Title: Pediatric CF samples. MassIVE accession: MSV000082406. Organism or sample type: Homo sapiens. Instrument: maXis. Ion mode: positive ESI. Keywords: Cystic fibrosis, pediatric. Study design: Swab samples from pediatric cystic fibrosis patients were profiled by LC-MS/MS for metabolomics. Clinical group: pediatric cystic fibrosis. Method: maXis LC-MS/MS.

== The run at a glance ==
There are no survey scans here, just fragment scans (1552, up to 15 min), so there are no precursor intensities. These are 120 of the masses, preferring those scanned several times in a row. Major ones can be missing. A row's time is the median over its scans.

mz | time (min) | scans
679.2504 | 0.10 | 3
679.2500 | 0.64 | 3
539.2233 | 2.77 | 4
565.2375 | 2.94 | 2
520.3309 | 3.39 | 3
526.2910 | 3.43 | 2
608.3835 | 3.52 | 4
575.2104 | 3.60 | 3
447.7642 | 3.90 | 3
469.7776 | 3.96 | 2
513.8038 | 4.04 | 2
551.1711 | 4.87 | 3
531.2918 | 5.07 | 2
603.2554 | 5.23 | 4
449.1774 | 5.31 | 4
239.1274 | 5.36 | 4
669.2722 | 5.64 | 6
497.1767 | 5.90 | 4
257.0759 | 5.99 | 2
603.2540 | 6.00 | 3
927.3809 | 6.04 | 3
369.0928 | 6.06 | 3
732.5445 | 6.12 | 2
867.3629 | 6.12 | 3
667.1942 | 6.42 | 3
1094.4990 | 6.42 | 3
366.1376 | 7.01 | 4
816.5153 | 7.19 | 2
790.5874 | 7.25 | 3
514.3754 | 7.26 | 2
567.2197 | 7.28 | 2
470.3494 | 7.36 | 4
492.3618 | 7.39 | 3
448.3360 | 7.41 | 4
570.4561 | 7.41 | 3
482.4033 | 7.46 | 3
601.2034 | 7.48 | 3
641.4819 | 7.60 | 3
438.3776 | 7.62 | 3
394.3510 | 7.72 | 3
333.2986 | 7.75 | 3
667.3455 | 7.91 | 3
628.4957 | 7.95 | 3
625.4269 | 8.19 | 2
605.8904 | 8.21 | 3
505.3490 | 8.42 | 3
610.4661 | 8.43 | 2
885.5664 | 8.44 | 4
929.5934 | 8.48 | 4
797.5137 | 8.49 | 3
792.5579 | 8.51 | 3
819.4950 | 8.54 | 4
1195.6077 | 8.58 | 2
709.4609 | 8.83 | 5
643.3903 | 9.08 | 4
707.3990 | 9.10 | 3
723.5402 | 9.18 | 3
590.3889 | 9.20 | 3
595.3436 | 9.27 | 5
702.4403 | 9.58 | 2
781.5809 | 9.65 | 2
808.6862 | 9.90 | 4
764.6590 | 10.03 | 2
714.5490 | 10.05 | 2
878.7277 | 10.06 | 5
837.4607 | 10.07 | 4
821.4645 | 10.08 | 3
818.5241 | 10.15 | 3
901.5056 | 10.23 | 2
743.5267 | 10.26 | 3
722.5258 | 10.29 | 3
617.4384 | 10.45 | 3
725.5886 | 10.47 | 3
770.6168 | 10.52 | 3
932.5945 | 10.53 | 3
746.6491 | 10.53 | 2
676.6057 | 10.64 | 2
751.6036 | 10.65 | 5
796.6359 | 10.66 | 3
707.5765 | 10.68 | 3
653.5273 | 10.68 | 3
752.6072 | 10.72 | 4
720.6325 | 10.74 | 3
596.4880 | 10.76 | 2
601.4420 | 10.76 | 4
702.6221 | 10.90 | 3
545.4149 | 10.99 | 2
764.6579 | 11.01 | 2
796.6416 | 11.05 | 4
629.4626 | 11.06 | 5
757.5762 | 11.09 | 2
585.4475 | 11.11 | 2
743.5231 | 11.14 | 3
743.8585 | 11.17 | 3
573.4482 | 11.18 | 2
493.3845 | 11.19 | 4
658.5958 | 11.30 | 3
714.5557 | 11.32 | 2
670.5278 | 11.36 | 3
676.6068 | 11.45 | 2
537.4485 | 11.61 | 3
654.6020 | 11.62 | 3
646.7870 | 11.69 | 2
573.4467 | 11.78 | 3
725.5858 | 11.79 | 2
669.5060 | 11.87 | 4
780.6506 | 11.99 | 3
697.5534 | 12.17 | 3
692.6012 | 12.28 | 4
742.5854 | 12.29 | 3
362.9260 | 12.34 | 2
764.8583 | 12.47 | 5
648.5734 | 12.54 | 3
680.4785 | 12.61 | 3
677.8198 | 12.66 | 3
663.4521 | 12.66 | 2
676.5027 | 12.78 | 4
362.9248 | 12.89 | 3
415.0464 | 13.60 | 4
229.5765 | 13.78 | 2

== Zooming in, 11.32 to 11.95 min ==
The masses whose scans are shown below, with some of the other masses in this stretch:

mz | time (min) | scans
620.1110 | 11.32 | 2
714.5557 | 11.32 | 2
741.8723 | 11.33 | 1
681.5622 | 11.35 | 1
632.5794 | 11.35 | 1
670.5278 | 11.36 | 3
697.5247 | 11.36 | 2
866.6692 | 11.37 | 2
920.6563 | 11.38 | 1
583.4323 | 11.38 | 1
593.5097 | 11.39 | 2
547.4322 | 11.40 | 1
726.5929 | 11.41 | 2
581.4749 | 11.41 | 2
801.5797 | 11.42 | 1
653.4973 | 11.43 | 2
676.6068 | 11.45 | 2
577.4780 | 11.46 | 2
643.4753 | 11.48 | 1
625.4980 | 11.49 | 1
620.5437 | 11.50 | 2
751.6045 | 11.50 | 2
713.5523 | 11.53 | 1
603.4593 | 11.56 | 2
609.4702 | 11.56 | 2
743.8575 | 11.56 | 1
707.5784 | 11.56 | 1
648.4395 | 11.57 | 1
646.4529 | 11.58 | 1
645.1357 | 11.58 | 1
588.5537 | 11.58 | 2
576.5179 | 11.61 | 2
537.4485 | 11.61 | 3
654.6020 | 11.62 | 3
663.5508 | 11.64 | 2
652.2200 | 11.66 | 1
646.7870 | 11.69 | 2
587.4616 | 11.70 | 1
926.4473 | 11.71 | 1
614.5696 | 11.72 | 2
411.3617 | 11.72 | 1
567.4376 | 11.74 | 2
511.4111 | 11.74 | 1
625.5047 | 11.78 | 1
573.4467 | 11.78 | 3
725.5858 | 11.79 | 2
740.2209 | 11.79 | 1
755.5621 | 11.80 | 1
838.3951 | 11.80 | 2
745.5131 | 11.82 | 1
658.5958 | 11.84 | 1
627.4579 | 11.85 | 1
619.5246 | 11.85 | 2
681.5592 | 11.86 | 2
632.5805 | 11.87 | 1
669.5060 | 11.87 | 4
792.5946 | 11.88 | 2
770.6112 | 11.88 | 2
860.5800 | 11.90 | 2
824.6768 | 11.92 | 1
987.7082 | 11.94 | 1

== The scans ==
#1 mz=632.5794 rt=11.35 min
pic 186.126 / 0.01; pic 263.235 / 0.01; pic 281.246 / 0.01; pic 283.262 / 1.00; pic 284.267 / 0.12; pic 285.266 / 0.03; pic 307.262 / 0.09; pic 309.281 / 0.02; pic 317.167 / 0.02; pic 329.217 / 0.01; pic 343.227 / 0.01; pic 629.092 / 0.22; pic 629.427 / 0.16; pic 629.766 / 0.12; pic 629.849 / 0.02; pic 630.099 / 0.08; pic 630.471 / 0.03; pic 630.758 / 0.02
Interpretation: Best ion formula, uncertain: C37H78NO6+.
Assigned peaks: 283.262 C18H35O2+; 307.262 C20H35O2+
Possible structures for C37H74O6 [M+NH4]+ (probability): CCCCCCCCCCCCCCCC(=O)OCCOCCOCCOCCOCCCCCCCCCCCCC (0.49); something else (0.51)

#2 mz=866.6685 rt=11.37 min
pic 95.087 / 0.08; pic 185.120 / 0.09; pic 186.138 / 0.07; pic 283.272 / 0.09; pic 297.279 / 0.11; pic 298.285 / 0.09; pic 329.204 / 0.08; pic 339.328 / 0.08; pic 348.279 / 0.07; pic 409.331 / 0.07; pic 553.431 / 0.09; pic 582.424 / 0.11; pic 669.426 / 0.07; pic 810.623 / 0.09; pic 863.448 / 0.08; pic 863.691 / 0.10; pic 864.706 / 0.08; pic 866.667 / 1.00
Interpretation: Best ion formula, uncertain: C48H93NNaO10+. This ion alone may not settle the call.

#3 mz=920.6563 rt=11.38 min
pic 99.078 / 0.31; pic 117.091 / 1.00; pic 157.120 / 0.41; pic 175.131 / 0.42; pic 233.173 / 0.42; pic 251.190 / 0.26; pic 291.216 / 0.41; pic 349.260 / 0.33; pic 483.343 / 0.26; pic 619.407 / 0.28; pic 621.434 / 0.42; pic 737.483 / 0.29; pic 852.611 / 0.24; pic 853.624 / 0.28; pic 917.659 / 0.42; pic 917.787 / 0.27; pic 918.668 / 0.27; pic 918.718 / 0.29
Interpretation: Small ions: 117.091 C6H13O2+.

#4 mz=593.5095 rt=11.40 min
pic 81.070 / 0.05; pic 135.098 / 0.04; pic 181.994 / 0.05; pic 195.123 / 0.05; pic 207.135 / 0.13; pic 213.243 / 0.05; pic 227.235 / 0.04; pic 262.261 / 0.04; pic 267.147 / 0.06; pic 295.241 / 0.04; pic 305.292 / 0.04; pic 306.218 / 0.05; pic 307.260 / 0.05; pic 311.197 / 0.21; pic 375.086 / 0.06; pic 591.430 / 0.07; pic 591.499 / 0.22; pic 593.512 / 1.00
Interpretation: Best ion formula, uncertain: C35H70NaO5+. This ion alone may not settle the call.

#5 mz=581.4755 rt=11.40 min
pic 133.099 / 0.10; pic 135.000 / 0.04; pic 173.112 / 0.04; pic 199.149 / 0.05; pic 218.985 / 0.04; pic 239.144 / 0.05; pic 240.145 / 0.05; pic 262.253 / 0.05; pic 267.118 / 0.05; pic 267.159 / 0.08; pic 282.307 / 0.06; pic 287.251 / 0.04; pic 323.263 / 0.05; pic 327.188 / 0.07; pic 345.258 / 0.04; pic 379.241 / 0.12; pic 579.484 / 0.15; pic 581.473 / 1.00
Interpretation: Best ion formula, uncertain: C33H66NaO6+. This ion alone may not settle the call.

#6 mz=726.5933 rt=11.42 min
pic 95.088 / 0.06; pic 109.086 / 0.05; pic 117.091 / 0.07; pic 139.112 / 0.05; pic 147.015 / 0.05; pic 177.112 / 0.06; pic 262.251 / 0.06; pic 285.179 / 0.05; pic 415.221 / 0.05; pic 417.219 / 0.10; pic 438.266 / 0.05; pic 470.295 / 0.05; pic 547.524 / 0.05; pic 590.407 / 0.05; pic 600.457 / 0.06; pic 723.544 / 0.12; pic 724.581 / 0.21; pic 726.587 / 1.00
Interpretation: Small ions: 139.112 C9H15O+, 117.091 C6H13O2+.

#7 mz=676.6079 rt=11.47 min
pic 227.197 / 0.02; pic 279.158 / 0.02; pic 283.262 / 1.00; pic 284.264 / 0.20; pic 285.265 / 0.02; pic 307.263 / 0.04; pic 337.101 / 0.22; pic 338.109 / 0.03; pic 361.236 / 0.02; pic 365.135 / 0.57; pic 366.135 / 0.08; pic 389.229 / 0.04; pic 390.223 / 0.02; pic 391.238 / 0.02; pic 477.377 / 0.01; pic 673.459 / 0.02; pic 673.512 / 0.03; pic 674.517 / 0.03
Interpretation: [M+NH4]+ of C39H78O7; probably CCCCCCCCCCCCCCCC(=O)OCCOCCOCCOCCOCCOCCCCCCCCCCCCC or a near isomer.
Assigned peaks: 283.262 C18H35O2+

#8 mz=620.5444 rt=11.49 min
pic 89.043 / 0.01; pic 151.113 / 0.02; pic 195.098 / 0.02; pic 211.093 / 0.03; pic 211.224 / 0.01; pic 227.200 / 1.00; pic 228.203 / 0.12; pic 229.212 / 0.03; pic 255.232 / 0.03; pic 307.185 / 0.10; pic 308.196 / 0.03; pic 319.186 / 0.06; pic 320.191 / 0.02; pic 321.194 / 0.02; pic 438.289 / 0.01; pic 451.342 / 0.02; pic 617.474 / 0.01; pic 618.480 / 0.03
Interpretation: [M+NH4]+ of C35H70O7; a weak lead is CCCCCCCCCCCCCOCCOCCOCCOCCOCCOC(=O)CCCCCCCCCCC or something close to it.
Assigned peaks: 227.200 C14H27O2+

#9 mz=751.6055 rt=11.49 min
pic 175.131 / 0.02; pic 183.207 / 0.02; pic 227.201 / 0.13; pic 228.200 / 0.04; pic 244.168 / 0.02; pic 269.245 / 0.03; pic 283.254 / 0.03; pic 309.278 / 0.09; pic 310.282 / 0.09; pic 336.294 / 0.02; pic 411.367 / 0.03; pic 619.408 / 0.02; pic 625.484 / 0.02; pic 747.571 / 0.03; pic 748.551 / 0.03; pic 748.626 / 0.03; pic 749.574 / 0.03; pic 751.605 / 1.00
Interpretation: No annotation.

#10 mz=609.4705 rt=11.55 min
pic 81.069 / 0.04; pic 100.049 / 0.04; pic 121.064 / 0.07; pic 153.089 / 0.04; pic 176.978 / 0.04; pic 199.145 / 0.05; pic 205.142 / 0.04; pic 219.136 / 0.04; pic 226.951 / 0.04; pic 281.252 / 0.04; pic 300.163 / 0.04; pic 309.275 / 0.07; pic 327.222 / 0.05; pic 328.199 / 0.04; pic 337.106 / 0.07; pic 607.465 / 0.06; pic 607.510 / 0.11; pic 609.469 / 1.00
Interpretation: Unassigned.

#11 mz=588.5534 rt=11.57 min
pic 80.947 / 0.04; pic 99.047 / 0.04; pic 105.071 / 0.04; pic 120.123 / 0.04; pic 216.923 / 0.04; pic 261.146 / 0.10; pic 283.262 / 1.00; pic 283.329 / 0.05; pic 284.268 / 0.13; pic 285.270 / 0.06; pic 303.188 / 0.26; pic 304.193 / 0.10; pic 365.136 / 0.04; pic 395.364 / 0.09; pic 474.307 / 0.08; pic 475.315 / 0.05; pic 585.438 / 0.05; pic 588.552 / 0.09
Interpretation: Likely formula C35H70O5 ([M+NH4]+, ion C35H74NO5+). This scan alone may not settle the call.
Assigned peaks: 283.262 C18H35O2+; 588.552 C35H74NO5+ precursor
Possible structures for C35H70O5 [M+NH4]+ (probability): 2-[2-(2-tridecoxyethoxy)ethoxy]ethyl hexadecanoate, CCCCCCCCCCCCCCCC(=O)OCCOCCOCCOCCCCCCCCCCCCC (0.42); something else (0.58)

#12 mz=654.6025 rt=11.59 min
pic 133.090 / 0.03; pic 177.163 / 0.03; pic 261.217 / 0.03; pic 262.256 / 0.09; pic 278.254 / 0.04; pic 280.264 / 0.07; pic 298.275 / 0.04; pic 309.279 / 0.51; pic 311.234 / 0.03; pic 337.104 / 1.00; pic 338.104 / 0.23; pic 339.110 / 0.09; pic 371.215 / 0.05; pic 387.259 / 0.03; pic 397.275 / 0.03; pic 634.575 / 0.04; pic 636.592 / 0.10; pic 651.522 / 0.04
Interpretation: Best ion formula, uncertain: C40H80NO5+. This scan alone may not settle the call.

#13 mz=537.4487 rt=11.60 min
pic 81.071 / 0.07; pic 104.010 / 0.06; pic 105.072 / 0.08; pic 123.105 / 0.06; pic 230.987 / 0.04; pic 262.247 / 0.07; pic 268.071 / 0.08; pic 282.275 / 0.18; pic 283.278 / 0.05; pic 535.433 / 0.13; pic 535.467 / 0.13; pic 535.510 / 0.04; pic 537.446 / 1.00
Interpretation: Best ion formula, uncertain: C31H62NaO5+. This ion alone may not settle the call.

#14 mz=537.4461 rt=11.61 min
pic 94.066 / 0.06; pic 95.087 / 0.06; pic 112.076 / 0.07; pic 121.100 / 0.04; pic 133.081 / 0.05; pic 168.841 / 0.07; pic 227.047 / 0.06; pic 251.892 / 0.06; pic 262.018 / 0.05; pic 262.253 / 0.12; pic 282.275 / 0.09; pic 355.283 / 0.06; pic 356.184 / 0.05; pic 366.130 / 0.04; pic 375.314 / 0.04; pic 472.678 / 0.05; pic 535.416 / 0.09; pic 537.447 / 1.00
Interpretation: Best ion formula, uncertain: C31H62NaO5+. This ion alone may not settle the call.

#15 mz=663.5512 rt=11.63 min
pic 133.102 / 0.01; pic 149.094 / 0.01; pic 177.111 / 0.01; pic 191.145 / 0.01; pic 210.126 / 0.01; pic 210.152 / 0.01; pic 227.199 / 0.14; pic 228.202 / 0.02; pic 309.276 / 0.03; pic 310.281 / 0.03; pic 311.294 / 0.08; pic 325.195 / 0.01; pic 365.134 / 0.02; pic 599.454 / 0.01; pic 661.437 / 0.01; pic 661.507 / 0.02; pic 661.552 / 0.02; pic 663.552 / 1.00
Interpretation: Best ion formula, uncertain: C41H75O6+. This scan alone may not settle the call.
Assigned peaks: 227.199 C14H27O2+; 311.294 C20H39O2+; 663.552 C41H75O6+ precursor

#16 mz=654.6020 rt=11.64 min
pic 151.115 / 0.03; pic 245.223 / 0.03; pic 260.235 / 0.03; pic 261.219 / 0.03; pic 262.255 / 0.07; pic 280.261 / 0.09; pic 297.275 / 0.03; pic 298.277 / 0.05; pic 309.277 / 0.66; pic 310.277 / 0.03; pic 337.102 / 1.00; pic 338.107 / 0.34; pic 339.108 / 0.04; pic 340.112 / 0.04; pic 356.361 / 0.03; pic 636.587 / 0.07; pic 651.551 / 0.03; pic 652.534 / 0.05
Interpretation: Best ion formula, uncertain: C40H80NO5+. This scan alone may not settle the call.

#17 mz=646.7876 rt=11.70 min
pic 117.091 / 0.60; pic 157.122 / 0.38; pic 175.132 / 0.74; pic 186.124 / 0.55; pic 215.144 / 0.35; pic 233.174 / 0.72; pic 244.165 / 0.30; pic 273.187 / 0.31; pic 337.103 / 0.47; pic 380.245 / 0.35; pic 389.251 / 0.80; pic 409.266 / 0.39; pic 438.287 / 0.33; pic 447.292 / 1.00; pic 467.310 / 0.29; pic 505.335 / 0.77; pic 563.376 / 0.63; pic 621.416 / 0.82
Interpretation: Small ions: 157.122 C9H17O2+, 117.091 C6H13O2+.

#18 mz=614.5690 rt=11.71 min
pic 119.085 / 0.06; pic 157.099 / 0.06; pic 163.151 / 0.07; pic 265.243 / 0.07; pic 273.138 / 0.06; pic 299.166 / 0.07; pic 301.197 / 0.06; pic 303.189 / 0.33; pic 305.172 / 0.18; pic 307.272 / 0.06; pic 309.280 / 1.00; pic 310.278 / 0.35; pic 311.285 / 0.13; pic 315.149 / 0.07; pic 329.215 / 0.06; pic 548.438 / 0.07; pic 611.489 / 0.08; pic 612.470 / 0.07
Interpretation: Best ion formula, uncertain: C37H76NO5+.

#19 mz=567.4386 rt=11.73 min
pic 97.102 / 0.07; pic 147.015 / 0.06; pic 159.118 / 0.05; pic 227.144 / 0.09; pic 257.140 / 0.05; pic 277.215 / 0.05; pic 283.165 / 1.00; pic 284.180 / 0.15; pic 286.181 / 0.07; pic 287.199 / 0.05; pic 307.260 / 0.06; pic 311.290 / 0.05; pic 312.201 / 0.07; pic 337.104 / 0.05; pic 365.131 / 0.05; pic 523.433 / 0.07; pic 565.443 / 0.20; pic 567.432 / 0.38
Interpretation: Best ion formula, uncertain: C37H59O4+. This scan alone may not settle the call. Some main peaks are unassigned, so the spectrum may be mixed.

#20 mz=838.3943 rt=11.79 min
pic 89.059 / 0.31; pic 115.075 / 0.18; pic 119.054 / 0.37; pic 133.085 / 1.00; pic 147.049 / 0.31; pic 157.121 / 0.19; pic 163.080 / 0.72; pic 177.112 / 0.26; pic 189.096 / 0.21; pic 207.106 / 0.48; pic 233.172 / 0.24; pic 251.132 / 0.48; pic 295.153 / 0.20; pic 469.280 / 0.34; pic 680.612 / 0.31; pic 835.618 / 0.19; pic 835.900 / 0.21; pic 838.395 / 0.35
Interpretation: Small ions: 115.075 C6H11O2+, 89.059 C4H9O2+.

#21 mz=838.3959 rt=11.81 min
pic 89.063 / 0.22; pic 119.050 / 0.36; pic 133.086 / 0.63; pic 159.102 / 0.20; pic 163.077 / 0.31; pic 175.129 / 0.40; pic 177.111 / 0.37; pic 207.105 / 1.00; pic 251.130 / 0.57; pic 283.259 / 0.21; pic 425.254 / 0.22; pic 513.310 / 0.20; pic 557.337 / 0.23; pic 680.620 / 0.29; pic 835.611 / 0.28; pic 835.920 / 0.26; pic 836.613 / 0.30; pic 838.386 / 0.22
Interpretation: Small ions: 159.102 C8H15O3+, 133.086 C6H13O3+.

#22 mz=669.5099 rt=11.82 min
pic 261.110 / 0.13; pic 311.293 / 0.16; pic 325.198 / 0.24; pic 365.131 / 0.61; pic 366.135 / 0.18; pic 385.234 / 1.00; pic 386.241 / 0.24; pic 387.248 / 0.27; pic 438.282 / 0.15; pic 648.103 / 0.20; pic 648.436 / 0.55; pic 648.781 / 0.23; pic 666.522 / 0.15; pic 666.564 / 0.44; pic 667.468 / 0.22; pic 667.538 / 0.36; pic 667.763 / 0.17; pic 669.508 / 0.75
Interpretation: Best ion formula, uncertain: C42H69O6+. This scan alone may not settle the call. Some main peaks are unassigned, so the spectrum may be mixed.

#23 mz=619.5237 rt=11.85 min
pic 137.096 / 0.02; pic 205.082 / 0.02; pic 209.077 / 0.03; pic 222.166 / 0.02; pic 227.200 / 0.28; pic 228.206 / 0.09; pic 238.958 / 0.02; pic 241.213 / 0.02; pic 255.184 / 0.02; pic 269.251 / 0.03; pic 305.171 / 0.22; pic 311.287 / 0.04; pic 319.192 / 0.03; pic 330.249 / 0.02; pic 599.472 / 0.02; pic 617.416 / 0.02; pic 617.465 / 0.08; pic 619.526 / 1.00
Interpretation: Best ion formula, uncertain: C39H71O5+. This scan alone may not settle the call.

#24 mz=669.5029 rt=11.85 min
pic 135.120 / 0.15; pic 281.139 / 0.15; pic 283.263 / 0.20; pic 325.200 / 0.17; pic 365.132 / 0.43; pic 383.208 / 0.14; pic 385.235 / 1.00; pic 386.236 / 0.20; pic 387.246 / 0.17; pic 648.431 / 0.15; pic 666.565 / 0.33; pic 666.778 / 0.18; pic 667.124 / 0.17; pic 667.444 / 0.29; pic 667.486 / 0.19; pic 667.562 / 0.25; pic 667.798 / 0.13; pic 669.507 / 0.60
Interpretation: Best ion formula, uncertain: C42H69O6+. This scan alone may not settle the call.

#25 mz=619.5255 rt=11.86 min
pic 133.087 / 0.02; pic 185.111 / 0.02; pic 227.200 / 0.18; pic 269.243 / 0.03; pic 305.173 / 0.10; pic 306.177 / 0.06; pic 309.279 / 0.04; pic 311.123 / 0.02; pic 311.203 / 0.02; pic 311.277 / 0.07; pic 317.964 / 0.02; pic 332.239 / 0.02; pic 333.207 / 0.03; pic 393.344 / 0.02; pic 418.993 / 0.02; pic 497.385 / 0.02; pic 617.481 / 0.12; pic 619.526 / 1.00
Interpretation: Best ion formula, uncertain: C39H71O5+. This scan alone may not settle the call.

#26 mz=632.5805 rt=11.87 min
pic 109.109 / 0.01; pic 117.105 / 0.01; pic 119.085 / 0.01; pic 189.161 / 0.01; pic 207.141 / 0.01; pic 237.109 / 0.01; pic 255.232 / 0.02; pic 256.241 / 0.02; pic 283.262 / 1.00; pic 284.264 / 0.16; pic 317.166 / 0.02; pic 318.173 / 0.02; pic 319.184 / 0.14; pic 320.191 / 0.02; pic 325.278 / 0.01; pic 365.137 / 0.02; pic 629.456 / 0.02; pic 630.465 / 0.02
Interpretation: [M+NH4]+ of C37H74O6; a weak lead is CCCCCCCCCCCCCCCC(=O)OCCOCCOCCOCCOCCCCCCCCCCCCC or something close to it. Class: Fatty Acyls.
Assigned peaks: 283.262 C18H35O2+
Possible structures for C37H74O6 [M+NH4]+ (probability): CCCCCCCCCCCCCCCC(=O)OCCOCCOCCOCCOCCCCCCCCCCCCC (0.39); something else (0.61)

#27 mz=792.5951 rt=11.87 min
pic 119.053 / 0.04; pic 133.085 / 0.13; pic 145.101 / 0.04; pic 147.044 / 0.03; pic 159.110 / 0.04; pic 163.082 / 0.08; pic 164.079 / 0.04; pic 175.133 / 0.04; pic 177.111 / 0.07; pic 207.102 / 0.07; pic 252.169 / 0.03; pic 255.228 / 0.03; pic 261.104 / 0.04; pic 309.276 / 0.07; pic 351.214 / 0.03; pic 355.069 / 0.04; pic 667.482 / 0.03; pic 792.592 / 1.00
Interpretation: Likely the lipid HexCer 38:2;O3 (C44H83NO9, [M+Na]+). This ion alone may not settle the call.
Assigned peaks: 145.101 C11H13+; 147.044 C9H7O2+; 175.133 C9H19O3+; 207.102 C12H15O3+; 309.276 C18H38NaO2+; 792.592 C44H83NNaO9+ precursor

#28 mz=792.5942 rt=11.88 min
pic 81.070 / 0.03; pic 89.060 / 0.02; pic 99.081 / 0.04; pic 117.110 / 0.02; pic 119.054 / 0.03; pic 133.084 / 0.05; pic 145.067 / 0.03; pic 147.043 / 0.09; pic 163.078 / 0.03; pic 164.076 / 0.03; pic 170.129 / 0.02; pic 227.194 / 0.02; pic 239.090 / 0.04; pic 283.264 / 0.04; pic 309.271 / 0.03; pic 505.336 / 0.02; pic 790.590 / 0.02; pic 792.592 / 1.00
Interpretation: Ion formula C44H83NNaO9+; adduct and structure open. This ion alone may not settle the call.

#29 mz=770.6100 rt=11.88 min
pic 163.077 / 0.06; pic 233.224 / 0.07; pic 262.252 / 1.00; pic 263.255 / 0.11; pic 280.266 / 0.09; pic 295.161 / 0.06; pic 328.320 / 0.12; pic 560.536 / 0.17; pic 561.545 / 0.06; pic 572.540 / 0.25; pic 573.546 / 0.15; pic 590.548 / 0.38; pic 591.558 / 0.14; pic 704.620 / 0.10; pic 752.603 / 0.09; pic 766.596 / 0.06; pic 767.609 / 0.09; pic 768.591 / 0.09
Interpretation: Comes out with scan 27, and the two masses fit one molecule, C44H83NO9, as [M+Na]+ there and [M+H]+ here. Lipid HexCer 38:2;O3 (C44H83NO9, [M+H]+); chains and positions are not fixed.
Assigned peaks: 262.252 C18H32N+; 328.320 C20H42NO2+; 560.536 C37H70NO2+; 572.540 C38H70NO2+; 590.548 C38H72NO3+; 752.603 C44H82NO8+ (H2O lost)

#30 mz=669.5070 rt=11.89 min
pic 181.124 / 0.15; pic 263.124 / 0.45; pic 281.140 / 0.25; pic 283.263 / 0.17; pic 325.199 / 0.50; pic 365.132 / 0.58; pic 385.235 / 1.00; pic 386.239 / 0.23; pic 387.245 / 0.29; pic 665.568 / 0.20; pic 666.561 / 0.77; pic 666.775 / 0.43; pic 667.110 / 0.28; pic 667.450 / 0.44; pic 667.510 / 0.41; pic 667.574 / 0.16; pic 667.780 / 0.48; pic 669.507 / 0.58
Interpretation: Best ion formula, uncertain: C42H69O6+. This scan alone may not settle the call. Some main peaks are unassigned, so the spectrum may be mixed.

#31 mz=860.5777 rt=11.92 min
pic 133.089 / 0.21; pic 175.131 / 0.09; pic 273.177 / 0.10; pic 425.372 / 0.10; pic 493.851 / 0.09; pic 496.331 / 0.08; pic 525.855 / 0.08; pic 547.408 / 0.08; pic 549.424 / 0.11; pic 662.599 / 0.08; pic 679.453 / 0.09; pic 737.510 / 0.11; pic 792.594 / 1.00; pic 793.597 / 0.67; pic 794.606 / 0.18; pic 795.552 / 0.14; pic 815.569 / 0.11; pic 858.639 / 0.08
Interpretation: No annotation.

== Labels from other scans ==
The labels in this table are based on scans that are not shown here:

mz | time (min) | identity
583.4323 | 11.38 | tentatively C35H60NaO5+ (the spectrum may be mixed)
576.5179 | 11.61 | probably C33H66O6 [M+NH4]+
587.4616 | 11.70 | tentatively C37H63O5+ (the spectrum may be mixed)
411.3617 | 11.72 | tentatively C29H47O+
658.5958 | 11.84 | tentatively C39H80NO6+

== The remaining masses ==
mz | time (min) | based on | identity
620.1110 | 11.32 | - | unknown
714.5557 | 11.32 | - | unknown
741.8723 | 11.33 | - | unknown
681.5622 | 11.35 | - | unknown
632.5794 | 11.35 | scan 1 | tentatively C37H78NO6+
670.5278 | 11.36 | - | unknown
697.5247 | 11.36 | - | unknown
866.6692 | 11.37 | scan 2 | tentatively C48H93NNaO10+
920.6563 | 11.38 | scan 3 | unknown
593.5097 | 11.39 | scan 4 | tentatively C35H70NaO5+
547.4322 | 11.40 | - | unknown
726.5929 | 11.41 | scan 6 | unknown
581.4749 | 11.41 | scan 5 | tentatively C33H66NaO6+
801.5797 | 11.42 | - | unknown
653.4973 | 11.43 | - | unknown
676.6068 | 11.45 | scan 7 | likely CCCCCCCCCCCCCCCC(=O)OCCOCCOCCOCCOCCOCCCCCCCCCCCCC or an isomer, C39H78O7 [M+NH4]+, usually a lab contaminant
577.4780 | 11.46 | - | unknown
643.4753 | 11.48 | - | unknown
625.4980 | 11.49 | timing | probably [M+Na]+ of the molecule that gives 620.5437 (C35H70O7), usually a lab contaminant
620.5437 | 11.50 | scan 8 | tentatively CCCCCCCCCCCCCOCCOCCOCCOCCOCCOC(=O)CCCCCCCCCCC or an isomer, C35H70O7 [M+NH4]+, usually a lab contaminant
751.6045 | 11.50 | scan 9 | unknown
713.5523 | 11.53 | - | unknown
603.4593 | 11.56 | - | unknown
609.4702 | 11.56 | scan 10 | unknown
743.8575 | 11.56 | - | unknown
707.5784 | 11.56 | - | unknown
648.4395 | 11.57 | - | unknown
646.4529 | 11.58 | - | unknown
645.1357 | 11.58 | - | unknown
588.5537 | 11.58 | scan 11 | probably C35H70O5 [M+NH4]+
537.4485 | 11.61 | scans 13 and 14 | tentatively C31H62NaO5+
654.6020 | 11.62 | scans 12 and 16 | tentatively C40H80NO5+
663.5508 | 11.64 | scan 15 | tentatively C41H75O6+
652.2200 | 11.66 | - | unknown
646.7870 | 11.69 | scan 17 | unknown
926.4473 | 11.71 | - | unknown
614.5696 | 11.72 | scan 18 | tentatively C37H76NO5+
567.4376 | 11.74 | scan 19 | tentatively C37H59O4+ (the spectrum may be mixed)
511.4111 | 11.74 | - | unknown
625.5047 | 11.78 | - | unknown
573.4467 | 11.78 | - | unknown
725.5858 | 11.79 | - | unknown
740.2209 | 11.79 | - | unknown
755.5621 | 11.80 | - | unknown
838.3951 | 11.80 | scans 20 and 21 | unknown
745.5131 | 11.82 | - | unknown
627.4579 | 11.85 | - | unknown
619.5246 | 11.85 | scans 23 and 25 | tentatively C39H71O5+
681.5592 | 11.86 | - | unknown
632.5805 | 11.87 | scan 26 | tentatively CCCCCCCCCCCCCCCC(=O)OCCOCCOCCOCCOCCCCCCCCCCCCC or an isomer, C37H74O6 [M+NH4]+, usually a lab contaminant
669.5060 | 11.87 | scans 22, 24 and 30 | tentatively C42H69O6+ (the spectrum may be mixed)
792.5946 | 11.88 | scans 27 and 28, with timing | probably [M+Na]+ of the molecule that gives 770.6112 (HexCer 38:2;O3)
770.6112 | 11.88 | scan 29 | HexCer 38:2;O3, C44H83NO9 [M+H]+
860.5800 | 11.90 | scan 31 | unknown
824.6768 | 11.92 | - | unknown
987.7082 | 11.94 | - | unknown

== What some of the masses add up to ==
- At 11.50 min, 2 masses probably come from one molecule, tentatively CCCCCCCCCCCCCOCCOCCOCCOCCOCCOC(=O)CCCCCCCCCCC or an isomer (C35H70O7), usually a lab contaminant: 620.5437 [M+NH4]+ and 625.4980 [M+Na]+.
- At 11.88 min, 2 masses probably come from one molecule, HexCer 38:2;O3 (C44H83NO9): 770.6112 [M+H]+ and 792.5946 [M+Na]+.